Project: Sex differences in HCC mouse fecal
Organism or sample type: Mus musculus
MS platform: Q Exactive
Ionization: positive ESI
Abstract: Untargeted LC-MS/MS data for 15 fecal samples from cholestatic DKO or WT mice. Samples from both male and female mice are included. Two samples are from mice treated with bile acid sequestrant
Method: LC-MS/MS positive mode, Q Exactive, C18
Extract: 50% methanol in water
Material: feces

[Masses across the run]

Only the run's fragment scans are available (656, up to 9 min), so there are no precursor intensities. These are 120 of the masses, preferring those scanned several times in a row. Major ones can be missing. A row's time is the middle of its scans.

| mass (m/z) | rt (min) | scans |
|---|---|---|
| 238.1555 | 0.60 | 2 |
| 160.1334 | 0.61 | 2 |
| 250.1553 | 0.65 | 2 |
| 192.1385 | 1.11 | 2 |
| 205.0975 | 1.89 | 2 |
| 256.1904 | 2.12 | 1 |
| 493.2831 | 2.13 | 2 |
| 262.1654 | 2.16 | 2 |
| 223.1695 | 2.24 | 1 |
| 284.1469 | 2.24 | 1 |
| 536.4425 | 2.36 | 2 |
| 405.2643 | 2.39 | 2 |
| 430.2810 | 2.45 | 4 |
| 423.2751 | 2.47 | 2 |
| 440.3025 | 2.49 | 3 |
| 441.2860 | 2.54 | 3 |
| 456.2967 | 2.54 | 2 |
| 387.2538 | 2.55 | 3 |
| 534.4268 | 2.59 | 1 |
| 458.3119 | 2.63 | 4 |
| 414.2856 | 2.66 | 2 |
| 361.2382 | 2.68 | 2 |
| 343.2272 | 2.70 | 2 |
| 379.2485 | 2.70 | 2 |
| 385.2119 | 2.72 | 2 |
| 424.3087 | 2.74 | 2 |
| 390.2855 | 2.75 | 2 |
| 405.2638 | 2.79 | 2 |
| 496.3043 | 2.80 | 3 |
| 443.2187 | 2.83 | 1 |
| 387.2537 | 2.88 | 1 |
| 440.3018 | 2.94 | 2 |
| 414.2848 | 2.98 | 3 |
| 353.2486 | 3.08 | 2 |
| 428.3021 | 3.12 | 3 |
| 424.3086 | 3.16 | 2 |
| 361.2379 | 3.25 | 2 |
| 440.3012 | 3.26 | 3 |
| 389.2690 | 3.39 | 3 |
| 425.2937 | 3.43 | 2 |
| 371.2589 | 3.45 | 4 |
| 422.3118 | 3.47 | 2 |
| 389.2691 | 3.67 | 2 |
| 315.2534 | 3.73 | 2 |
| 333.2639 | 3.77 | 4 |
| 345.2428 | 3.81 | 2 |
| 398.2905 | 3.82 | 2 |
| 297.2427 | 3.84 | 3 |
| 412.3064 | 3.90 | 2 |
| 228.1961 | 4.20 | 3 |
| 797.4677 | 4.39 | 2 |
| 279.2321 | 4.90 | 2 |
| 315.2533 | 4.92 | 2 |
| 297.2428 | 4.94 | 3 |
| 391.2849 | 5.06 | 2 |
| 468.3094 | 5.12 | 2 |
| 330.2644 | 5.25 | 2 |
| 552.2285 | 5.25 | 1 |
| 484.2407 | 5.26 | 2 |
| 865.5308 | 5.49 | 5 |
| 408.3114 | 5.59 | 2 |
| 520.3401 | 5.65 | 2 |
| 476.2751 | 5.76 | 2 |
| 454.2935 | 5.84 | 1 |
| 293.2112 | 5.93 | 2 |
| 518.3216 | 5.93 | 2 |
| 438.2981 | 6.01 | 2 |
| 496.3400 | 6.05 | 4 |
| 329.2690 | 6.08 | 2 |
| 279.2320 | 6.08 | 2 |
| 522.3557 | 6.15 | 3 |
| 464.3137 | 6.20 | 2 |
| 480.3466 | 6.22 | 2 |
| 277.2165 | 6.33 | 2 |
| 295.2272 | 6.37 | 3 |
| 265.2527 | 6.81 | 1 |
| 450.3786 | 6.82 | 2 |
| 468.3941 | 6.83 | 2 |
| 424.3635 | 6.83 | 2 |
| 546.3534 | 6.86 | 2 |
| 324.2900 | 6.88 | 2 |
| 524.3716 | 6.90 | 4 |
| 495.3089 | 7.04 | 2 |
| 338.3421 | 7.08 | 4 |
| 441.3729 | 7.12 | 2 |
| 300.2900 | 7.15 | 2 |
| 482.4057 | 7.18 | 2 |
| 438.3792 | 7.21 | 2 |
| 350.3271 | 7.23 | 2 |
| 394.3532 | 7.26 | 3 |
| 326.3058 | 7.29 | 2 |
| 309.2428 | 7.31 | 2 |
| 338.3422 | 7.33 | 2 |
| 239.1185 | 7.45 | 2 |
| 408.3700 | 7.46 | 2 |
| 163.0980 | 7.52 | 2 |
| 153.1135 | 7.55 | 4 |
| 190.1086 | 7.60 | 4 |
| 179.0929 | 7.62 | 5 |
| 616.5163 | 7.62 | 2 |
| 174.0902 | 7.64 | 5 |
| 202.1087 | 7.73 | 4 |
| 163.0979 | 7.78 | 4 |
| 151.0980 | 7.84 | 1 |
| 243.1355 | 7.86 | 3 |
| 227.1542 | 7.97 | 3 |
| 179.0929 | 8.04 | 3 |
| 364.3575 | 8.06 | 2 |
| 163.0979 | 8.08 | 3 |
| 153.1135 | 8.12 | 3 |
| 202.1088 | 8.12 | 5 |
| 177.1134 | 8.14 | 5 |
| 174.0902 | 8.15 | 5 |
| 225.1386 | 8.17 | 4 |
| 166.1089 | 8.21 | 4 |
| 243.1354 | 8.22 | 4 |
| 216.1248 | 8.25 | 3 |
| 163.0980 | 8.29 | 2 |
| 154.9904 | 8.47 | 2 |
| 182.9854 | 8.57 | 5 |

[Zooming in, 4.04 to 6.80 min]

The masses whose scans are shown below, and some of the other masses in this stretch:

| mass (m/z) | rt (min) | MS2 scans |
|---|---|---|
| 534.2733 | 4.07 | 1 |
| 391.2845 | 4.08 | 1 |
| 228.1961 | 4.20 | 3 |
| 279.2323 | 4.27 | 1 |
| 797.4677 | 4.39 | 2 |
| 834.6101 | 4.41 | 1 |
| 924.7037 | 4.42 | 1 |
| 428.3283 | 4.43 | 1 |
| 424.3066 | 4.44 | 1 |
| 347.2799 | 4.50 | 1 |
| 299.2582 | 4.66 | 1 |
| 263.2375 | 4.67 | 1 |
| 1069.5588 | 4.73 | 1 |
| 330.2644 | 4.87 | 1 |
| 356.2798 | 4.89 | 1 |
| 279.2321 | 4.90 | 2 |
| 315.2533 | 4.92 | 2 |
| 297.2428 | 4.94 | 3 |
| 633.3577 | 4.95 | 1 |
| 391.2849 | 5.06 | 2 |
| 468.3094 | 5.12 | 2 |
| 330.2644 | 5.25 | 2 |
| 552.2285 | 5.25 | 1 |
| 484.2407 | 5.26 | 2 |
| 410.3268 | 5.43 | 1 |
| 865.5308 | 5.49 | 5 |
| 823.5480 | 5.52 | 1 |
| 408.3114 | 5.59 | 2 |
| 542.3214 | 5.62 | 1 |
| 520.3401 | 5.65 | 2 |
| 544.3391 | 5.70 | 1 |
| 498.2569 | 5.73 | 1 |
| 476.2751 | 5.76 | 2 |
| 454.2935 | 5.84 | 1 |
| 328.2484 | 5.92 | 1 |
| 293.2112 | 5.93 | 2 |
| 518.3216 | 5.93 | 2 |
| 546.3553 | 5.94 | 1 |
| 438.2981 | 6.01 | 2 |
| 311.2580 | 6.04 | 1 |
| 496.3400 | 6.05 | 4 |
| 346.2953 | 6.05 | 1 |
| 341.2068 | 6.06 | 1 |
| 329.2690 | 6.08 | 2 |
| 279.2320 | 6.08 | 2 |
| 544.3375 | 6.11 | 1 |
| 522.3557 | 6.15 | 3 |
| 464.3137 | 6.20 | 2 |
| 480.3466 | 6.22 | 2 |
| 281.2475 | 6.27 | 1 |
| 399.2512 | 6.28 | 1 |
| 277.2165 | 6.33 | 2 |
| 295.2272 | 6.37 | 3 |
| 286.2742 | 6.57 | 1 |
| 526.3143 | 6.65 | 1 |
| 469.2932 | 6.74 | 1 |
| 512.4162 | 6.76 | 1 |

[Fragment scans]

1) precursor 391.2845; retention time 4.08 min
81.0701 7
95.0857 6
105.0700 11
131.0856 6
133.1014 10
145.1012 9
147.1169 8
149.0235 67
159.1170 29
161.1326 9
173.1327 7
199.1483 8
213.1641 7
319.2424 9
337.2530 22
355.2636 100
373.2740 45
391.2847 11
The ion is C24H39O4+. Likely class: Steroids and steroid derivatives.
Peak assignments: 391.2847 C24H39O4+ (precursor) | 373.2740 C24H37O3+ (H2O lost) | 355.2636 C24H35O2+ (2 H2O lost) | 337.2530 C24H33O+ (3 H2O lost) | 319.2424 C24H31+ | 213.1641 C16H21+ | 199.1483 C15H19+ | 173.1327 C13H17+ | 161.1326 C12H17+ | 159.1170 C12H15+ | 149.0235 C8H5O3+ | 147.1169 C11H15+ | 145.1012 C11H13+ | 133.1014 C10H13+ | 131.0856 C10H11+ | 105.0700 C8H9+ | 95.0857 C7H11+ | 81.0701 C6H9+

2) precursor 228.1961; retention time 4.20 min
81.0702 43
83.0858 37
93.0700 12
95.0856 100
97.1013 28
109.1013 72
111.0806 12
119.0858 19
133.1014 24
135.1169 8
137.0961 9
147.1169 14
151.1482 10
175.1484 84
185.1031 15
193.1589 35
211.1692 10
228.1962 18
The ion is C13H26NO2+. Likely class: Fatty Acyls.
Peak assignments: 228.1962 C13H26NO2+ (precursor) | 211.1692 C13H23O2+ (NH3 lost) | 193.1589 C13H21O+ (H2O + NH3 lost) | 175.1484 C13H19+ (2 H2O + NH3 lost) | 151.1482 C11H19+ (C2H7NO2 lost) | 147.1169 C11H15+ | 135.1169 C10H15+ | 133.1014 C10H13+ | 119.0858 C9H11+ | 111.0806 C7H11O+ | 109.1013 C8H13+ | 97.1013 C7H13+ | 95.0856 C7H11+ | 93.0700 C7H9+ | 83.0858 C6H11+ | 81.0702 C6H9+

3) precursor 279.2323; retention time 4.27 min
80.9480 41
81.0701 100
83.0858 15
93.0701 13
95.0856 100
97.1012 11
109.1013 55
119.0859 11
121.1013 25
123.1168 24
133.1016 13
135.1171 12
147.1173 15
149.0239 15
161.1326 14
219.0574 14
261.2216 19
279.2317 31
The ion is C18H31O2+. Likely class: Fatty Acyls.
Peak assignments: 279.2317 C18H31O2+ (precursor) | 261.2216 C18H29O+ (H2O lost) | 161.1326 C12H17+ | 147.1173 C11H15+ | 135.1171 C10H15+ | 133.1016 C10H13+ | 123.1168 C9H15+ | 121.1013 C9H13+ | 119.0859 C9H11+ | 109.1013 C8H13+ | 97.1012 C7H13+ | 95.0856 C7H11+ | 93.0701 C7H9+ | 83.0858 C6H11+ | 81.0701 C6H9+

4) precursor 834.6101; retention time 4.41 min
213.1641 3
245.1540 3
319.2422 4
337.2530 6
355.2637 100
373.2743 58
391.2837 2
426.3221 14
The ion is C48H84NO10+.
Peak assignments: 426.3221 C24H44NO5+ | 373.2743 C24H37O3+ | 355.2637 C24H35O2+ | 337.2530 C24H33O+ | 319.2422 C24H31+

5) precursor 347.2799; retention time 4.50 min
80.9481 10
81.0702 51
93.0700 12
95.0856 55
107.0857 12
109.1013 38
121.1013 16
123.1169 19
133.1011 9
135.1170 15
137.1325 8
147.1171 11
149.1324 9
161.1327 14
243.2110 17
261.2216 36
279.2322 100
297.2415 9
Likely formula C19H38O5 ([M+H]+, ion C19H39O5+). Likely class: Fatty Acyls.
Peak assignments: 297.2415 C18H33O3+ | 279.2322 C18H31O2+ | 261.2216 C18H29O+ | 243.2110 C18H27+ | 161.1327 C12H17+ | 149.1324 C11H17+ | 147.1171 C11H15+ | 137.1325 C10H17+ | 135.1170 C10H15+ | 133.1011 C10H13+ | 123.1169 C9H15+ | 121.1013 C9H13+ | 109.1013 C8H13+ | 107.0857 C8H11+ | 95.0856 C7H11+ | 93.0700 C7H9+ | 81.0702 C6H9+
Candidates for C19H38O5 [M+H]+, with the chance of each: methyl 9,10,18-trihydroxyoctadecanoate, COC(=O)CCCCCCCC(O)C(O)CCCCCCCCO: 0.04 | 9,18-dihydroxy-10-methoxyoctadecanoic acid, COC(CCCCCCCCO)C(O)CCCCCCCC(=O)O: 0.04 | 10,18-dihydroxy-9-methoxyoctadecanoic acid, COC(CCCCCCCC(=O)O)C(O)CCCCCCCCO: 0.04 | none of these: 0.88

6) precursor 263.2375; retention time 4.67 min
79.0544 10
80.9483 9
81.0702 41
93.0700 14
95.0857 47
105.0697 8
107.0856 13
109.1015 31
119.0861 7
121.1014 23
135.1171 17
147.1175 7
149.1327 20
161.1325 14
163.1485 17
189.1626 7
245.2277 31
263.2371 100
The ion is C18H31O+. Likely class: Fatty Acyls.
Peak assignments: 263.2371 C18H31O+ (precursor) | 245.2277 C18H29+ (H2O lost) | 163.1485 C12H19+ | 161.1325 C12H17+ | 149.1327 C11H17+ | 147.1175 C11H15+ | 135.1171 C10H15+ | 121.1014 C9H13+ | 119.0861 C9H11+ | 109.1015 C8H13+ | 107.0856 C8H11+ | 105.0697 C8H9+ | 95.0857 C7H11+ | 93.0700 C7H9+ | 81.0702 C6H9+ | 79.0544 C6H7+

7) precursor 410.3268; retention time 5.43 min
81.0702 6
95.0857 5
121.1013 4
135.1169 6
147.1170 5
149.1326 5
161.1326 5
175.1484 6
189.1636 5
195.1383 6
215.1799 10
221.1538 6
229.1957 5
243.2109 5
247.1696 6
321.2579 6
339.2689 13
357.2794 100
ChenoDeoxyCholic acid, CC(CCC(=O)O)C1CCC2C3C(O)CC4CC(O)CCC4(C)C3CCC12C or a close isomer (C24H40O4, [M+NH4]+). Likely class: Steroids and steroid derivatives.
Peak assignments: 357.2794 C24H37O2+ (2 H2O + NH3 lost) | 339.2689 C24H35O+ | 321.2579 C24H33+ | 221.1538 C14H21O2+ | 215.1799 C16H23+ | 195.1383 C12H19O2+ | 189.1636 C14H21+ | 175.1484 C13H19+ | 161.1326 C12H17+ | 149.1326 C11H17+ | 147.1170 C11H15+ | 135.1169 C10H15+ | 121.1013 C9H13+ | 95.0857 C7H11+ | 81.0702 C6H9+

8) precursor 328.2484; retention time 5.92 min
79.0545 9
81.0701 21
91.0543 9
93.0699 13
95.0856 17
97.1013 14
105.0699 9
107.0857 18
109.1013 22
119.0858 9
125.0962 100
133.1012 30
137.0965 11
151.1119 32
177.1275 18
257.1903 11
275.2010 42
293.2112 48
The ion is C18H34NO4+.
Peak assignments: 293.2112 C18H29O3+ (H2O + NH3 lost) | 275.2010 C18H27O2+ (2 H2O + NH3 lost) | 257.1903 C18H25O+ | 177.1275 C12H17O+ | 151.1119 C10H15O+ | 137.0965 C9H13O+ | 133.1012 C10H13+ | 125.0962 C8H13O+ | 119.0858 C9H11+ | 109.1013 C8H13+ | 107.0857 C8H11+ | 105.0699 C8H9+ | 97.1013 C7H13+ | 95.0856 C7H11+ | 93.0699 C7H9+ | 91.0543 C7H7+ | 81.0701 C6H9+ | 79.0545 C6H7+

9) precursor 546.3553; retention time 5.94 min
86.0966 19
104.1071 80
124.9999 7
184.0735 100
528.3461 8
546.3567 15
Fragments are those of a lysophosphatidylcholine. Mass fits LPC 20:3, C28H52NO7P, as [M+H]+.
Peak assignments: 546.3567 C28H53NO7P+ (precursor) | 528.3461 C28H51NO6P+ (H2O lost) | 184.0735 C5H15NO4P+ | 124.9999 C2H6O4P+ | 104.1071 C5H14NO+ | 86.0966 C5H12N+

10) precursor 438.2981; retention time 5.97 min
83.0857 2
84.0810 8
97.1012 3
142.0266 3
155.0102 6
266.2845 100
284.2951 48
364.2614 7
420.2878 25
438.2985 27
[M+H]+ of LPE O-16:1, C21H44NO6P; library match, given at the level the spectrum supports. Class: ether lysophosphatidylethanolamine.
Peak assignments: 438.2985 C21H45NO6P+ (precursor) | 420.2878 C21H43NO5P+ (H2O lost) | 364.2614 C18H39NO4P+ (C3H6O2 lost) | 284.2951 C18H38NO+ | 266.2845 C18H36N+ | 155.0102 C3H8O5P+ | 142.0266 C2H9NO4P+ | 97.1012 C7H13+ | 84.0810 C5H10N+ | 83.0857 C6H11+

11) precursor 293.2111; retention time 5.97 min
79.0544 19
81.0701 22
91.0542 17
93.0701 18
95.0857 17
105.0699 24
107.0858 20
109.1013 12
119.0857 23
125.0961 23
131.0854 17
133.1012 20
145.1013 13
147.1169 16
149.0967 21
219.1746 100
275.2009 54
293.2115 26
The ion is C18H29O3+.
Peak assignments: 293.2115 C18H29O3+ (precursor) | 275.2009 C18H27O2+ (H2O lost) | 219.1746 C15H23O+ (C3H6O2 lost) | 149.0967 C10H13O+ | 147.1169 C11H15+ | 145.1013 C11H13+ | 133.1012 C10H13+ | 131.0854 C10H11+ | 125.0961 C8H13O+ | 119.0857 C9H11+ | 109.1013 C8H13+ | 107.0858 C8H11+ | 105.0699 C8H9+ | 95.0857 C7H11+ | 93.0701 C7H9+ | 91.0542 C7H7+ | 81.0701 C6H9+ | 79.0544 C6H7+

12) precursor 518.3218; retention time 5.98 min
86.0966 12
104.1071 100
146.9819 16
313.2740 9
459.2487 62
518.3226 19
[M+Na]+ of LPC 16:0, C24H50NO7P; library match, given at the level the spectrum supports. Class: lysophosphatidylcholine.
Peak assignments: 518.3226 C24H50NNaO7P+ (precursor) | 459.2487 C21H41NaO7P+ (C3H9N lost) | 313.2740 C19H37O3+ | 146.9819 C2H5NaO4P+ | 104.1071 C5H14NO+ | 86.0966 C5H12N+

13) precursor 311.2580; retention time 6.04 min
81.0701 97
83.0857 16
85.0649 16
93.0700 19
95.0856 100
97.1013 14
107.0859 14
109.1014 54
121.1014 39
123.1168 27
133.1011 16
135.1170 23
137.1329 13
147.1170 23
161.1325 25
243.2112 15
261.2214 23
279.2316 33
The ion is C19H35O3+.
Peak assignments: 279.2316 C18H31O2+ (CH4O lost) | 261.2214 C18H29O+ | 243.2112 C18H27+ | 161.1325 C12H17+ | 147.1170 C11H15+ | 137.1329 C10H17+ | 135.1170 C10H15+ | 133.1011 C10H13+ | 123.1168 C9H15+ | 121.1014 C9H13+ | 109.1014 C8H13+ | 107.0859 C8H11+ | 97.1013 C7H13+ | 95.0856 C7H11+ | 93.0700 C7H9+ | 85.0649 C5H9O+ | 83.0857 C6H11+ | 81.0701 C6H9+

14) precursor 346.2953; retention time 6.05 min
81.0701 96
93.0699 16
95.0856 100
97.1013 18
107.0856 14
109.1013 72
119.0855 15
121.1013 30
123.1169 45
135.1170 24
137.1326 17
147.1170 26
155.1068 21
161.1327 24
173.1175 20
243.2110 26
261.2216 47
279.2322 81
Likely formula C19H36O4 ([M+NH4]+, ion C19H40NO4+).
Peak assignments: 279.2322 C18H31O2+ | 261.2216 C18H29O+ | 243.2110 C18H27+ | 173.1175 C9H17O3+ | 161.1327 C12H17+ | 155.1068 C9H15O2+ | 147.1170 C11H15+ | 137.1326 C10H17+ | 135.1170 C10H15+ | 123.1169 C9H15+ | 121.1013 C9H13+ | 119.0855 C9H11+ | 109.1013 C8H13+ | 107.0856 C8H11+ | 97.1013 C7H13+ | 95.0856 C7H11+ | 93.0699 C7H9+ | 81.0701 C6H9+

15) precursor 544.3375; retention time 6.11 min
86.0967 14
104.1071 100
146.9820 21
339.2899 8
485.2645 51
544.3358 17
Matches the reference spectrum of LPC 18:1: C26H52NO7P, ion [M+Na]+. Double-bond position and branching are not determined. Class: lysophosphatidylcholine.
Peak assignments: 544.3358 C26H52NNaO7P+ (precursor) | 485.2645 C23H43NaO7P+ (C3H9N lost) | 339.2899 C21H39O3+ | 146.9820 C2H5NaO4P+ | 104.1071 C5H14NO+ | 86.0967 C5H12N+

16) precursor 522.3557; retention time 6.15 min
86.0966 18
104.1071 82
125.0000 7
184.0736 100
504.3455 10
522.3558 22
Elutes with scan 15, and together they fit one molecule, C26H52NO7P, as [M+Na]+ there and [M+H]+ here. LPC 18:1, C26H52NO7P, [M+H]+; lysophosphatidylcholine by its class-specific fragments. Double-bond position and branching are not determined.
Peak assignments: 522.3558 C26H53NO7P+ (precursor) | 504.3455 C26H51NO6P+ (H2O lost) | 184.0736 C5H15NO4P+ | 125.0000 C2H6O4P+ | 104.1071 C5H14NO+ | 86.0966 C5H12N+

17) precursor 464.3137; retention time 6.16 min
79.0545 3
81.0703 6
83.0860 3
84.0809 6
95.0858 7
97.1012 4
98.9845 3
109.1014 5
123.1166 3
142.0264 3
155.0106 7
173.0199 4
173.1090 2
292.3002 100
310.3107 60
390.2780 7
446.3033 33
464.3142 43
Likely formula C23H46NO6P ([M+H]+, ion C23H47NO6P+). Likely class: Glycerophospholipids.
Peak assignments: 464.3142 C23H47NO6P+ (precursor) | 446.3033 C23H45NO5P+ (H2O lost) | 390.2780 C20H41NO4P+ (C3H6O2 lost) | 310.3107 C20H40NO+ | 292.3002 C20H38N+ | 155.0106 C3H8O5P+ | 109.1014 C8H13+ | 97.1012 C7H13+ | 95.0858 C7H11+ | 84.0809 C5H10N+ | 81.0703 C6H9+
Candidates for C23H46NO6P [M+H]+, with the chance of each: CCCCCC=CCC=CCCCCCCCCNCCOP(=O)(O)OCC(O)CO (in silico): 0.13 | none of these: 0.87

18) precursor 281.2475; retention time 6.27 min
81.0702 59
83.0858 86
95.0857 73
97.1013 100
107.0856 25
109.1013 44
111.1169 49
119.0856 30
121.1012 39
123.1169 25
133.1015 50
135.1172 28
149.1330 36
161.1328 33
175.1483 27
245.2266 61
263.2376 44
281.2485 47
Likely formula C18H32O2 ([M+H]+, ion C18H33O2+). Likely class: Fatty Acyls.
Peak assignments: 281.2485 C18H33O2+ (precursor) | 263.2376 C18H31O+ (H2O lost) | 245.2266 C18H29+ (2 H2O lost) | 149.1330 C11H17+ | 135.1172 C10H15+ | 133.1015 C10H13+ | 123.1169 C9H15+ | 121.1012 C9H13+ | 119.0856 C9H11+ | 111.1169 C8H15+ | 109.1013 C8H13+ | 107.0856 C8H11+ | 97.1013 C7H13+ | 95.0857 C7H11+ | 83.0858 C6H11+ | 81.0702 C6H9+

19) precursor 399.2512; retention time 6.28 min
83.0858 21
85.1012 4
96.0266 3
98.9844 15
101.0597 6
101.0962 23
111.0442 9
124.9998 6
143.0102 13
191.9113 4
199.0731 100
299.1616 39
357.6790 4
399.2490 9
Formula C18H39O7P, ion [M+H]+. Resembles Tri(butoxyethyl)phosphate (C(CCC)OCCOP(=O)(OCCOCCCC)OCCOCCCC) but not peak for peak; possibly an isomer. Class: Organic acids and derivatives / Organic phosphoric acids and derivatives.
Peak assignments: 399.2490 C18H40O7P+ (precursor) | 299.1616 C12H28O6P+ | 199.0731 C6H16O5P+ | 143.0102 C2H8O5P+ | 124.9998 C2H6O4P+ | 101.0962 C6H13O+ | 98.9844 H4O4P+ | 83.0858 C6H11+

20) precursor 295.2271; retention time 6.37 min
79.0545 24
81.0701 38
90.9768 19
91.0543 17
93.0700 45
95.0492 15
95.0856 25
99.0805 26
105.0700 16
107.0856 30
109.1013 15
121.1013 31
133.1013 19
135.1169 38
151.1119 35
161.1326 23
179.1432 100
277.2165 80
Likely formula C18H30O3 ([M+H]+, ion C18H31O3+).
Peak assignments: 277.2165 C18H29O2+ (H2O lost) | 179.1432 C12H19O+ | 161.1326 C12H17+ | 151.1119 C10H15O+ | 135.1169 C10H15+ | 133.1013 C10H13+ | 121.1013 C9H13+ | 109.1013 C8H13+ | 107.0856 C8H11+ | 105.0700 C8H9+ | 99.0805 C6H11O+ | 95.0856 C7H11+ | 95.0492 C6H7O+ | 93.0700 C7H9+ | 91.0543 C7H7+ | 81.0701 C6H9+ | 79.0545 C6H7+

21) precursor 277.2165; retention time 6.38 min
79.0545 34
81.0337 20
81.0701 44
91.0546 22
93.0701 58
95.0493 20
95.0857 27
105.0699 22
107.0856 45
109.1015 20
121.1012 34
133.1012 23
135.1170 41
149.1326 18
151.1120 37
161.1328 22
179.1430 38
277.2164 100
Elutes with scan 20, and the two masses fit one molecule, C18H30O3, as [M+H]+ there and [M+H-H2O]+ here. The ion is then C18H29O2+.
Peak assignments: 277.2164 C18H29O2+ (precursor) | 179.1430 C12H19O+ (C6H10O lost) | 161.1328 C12H17+ | 151.1120 C10H15O+ | 149.1326 C11H17+ | 135.1170 C10H15+ | 133.1012 C10H13+ | 121.1012 C9H13+ | 109.1015 C8H13+ | 107.0856 C8H11+ | 105.0699 C8H9+ | 95.0857 C7H11+ | 95.0493 C6H7O+ | 93.0701 C7H9+ | 91.0546 C7H7+ | 81.0701 C6H9+ | 81.0337 C5H5O+ | 79.0545 C6H7+

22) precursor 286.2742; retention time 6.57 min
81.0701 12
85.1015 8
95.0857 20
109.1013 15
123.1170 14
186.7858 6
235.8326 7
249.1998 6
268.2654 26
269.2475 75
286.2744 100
The ion is C17H36NO2+. Likely class: Organonitrogen compounds.
Peak assignments: 286.2744 C17H36NO2+ (precursor) | 269.2475 C17H33O2+ (NH3 lost) | 123.1170 C9H15+ | 109.1013 C8H13+ | 95.0857 C7H11+ | 85.1015 C6H13+ | 81.0701 C6H9+

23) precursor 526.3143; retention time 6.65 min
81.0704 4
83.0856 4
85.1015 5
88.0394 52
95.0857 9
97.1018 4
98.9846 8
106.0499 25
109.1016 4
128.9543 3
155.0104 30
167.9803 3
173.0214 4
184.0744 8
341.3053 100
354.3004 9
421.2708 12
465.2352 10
Level 3: C24H48NO9P | [M+H]+ | LPS 18:0 or isomer. Class: lysophosphatidylserine.
Peak assignments: 421.2708 C21H42O6P+ | 354.3004 C21H40NO3+ | 341.3053 C21H41O3+ | 184.0744 C5H15NO4P+ | 173.0214 C3H10O6P+ | 155.0104 C3H8O5P+ | 109.1016 C8H13+ | 106.0499 C3H8NO3+ | 98.9846 H4O4P+ | 97.1018 C7H13+ | 95.0857 C7H11+

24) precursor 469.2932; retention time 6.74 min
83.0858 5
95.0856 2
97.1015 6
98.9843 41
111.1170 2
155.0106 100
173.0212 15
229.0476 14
[M+H]+ of LPG O-16:1, C22H45O8P.
Peak assignments: 229.0476 C6H14O7P+ | 173.0212 C3H10O6P+ | 155.0106 C3H8O5P+ | 98.9843 H4O4P+ | 97.1015 C7H13+ | 83.0858 C6H11+

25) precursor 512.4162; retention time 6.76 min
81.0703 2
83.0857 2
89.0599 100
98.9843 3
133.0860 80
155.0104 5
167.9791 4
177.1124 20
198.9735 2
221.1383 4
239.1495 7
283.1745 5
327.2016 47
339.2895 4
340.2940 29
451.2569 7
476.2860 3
Likely formula C26H54O8 ([M+NH4]+, ion C26H58NO8+). Likely class: Organooxygen compounds.
Peak assignments: 327.2016 C14H31O8+ | 283.1745 C12H27O7+ | 239.1495 C10H23O6+ | 177.1124 C8H17O4+ | 133.0860 C6H13O3+ | 89.0599 C4H9O2+

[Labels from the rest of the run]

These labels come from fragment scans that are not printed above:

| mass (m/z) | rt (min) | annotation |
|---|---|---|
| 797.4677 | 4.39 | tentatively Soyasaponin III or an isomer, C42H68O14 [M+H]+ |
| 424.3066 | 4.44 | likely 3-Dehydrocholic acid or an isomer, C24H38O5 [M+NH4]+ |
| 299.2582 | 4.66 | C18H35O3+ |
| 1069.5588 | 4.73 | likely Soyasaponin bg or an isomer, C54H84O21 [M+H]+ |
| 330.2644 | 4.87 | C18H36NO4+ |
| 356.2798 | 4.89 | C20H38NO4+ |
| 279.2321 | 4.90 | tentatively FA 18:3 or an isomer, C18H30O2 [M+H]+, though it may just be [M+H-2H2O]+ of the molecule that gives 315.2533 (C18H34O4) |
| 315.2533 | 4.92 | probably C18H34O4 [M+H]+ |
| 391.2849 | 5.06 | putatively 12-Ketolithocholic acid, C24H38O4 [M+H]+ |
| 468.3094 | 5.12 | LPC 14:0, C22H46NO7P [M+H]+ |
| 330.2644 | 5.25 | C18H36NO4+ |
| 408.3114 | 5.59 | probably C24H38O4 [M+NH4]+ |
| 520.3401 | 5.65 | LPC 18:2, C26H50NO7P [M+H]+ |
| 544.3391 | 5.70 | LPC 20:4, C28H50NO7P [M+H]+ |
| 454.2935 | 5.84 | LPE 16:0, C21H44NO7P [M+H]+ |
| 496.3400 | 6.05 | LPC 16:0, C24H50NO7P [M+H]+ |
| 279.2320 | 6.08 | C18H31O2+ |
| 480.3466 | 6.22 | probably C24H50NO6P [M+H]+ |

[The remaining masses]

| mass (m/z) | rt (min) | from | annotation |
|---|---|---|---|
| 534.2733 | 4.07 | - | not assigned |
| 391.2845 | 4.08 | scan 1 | C24H39O4+ |
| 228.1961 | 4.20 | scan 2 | C13H26NO2+ |
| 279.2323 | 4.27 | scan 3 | C18H31O2+ |
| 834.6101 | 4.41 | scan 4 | C48H84NO10+ |
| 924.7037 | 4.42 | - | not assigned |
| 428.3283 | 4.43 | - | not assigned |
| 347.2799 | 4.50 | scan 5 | probably C19H38O5 [M+H]+ |
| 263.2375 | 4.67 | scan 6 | C18H31O+ |
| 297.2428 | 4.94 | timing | probably [M+H-H2O]+ of the molecule that gives 315.2533 (C18H34O4) |
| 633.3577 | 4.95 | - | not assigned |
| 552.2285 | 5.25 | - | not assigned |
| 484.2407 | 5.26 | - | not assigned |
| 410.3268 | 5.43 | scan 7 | ChenoDeoxyCholic acid or an isomer, C24H40O4 [M+NH4]+ |
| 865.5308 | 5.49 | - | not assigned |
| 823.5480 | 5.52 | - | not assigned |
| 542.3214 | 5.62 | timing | probably [M+Na]+ of the molecule that gives 520.3401 (LPC 18:2) |
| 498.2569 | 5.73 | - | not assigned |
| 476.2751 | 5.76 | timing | probably [M+Na]+ of the molecule that gives 454.2935 (LPE 16:0) |
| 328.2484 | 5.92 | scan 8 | C18H34NO4+ |
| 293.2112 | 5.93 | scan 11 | C18H29O3+ |
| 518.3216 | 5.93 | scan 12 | putatively LPC 16:0, C24H50NO7P [M+Na]+ |
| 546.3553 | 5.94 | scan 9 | LPC 20:3, C28H52NO7P [M+H]+ |
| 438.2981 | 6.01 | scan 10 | putatively LPE O-16:1, C21H44NO6P [M+H]+ |
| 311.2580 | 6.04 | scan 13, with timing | probably [M+H-H2O]+ of the molecule that gives 346.2953 (C19H36O4) |
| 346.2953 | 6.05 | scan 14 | probably C19H36O4 [M+NH4]+ |
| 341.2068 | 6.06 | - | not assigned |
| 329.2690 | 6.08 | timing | probably [M+H]+ of the molecule that gives 346.2953 (C19H36O4) |
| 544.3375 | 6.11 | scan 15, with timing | probably [M+Na]+ of the molecule that gives 522.3557 (LPC 18:1) |
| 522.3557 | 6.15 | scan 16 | LPC 18:1, C26H52NO7P [M+H]+ |
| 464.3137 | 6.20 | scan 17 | probably C23H46NO6P [M+H]+ |
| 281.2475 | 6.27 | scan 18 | probably C18H32O2 [M+H]+ |
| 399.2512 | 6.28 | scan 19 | tentatively Tri(butoxyethyl)phosphate or an isomer, C18H39O7P [M+H]+, usually a lab contaminant |
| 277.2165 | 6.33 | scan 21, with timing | probably [M+H-H2O]+ of the molecule that gives 295.2272 (C18H30O3) |
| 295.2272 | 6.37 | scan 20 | probably C18H30O3 [M+H]+ |
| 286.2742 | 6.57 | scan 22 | C17H36NO2+ |
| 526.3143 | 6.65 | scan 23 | tentatively LPS 18:0 or an isomer, C24H48NO9P [M+H]+ |
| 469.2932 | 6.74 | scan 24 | LPG O-16:1, C22H45O8P [M+H]+ |
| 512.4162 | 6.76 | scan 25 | probably C26H54O8 [M+NH4]+ |

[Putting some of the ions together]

- At 4.92 min, 2 masses probably come from one molecule, C18H34O4: 315.2533 [M+H]+ and 297.2428 [M+H-H2O]+.
- At 5.65 min, 2 masses probably come from one molecule, LPC 18:2 (C26H50NO7P): 520.3401 [M+H]+ and 542.3214 [M+Na]+.
- At 5.84 min, 2 masses probably come from one molecule, LPE 16:0 (C21H44NO7P): 454.2935 [M+H]+ and 476.2751 [M+Na]+.
- At 6.05 min, 3 masses probably come from one molecule, C19H36O4: 346.2953 [M+NH4]+, 329.2690 [M+H]+ and 311.2580 [M+H-H2O]+.
- At 6.15 min, 2 masses probably come from one molecule, LPC 18:1 (C26H52NO7P): 522.3557 [M+H]+ and 544.3375 [M+Na]+.
- At 6.37 min, 2 masses probably come from one molecule, C18H30O3: 295.2272 [M+H]+ and 277.2165 [M+H-H2O]+.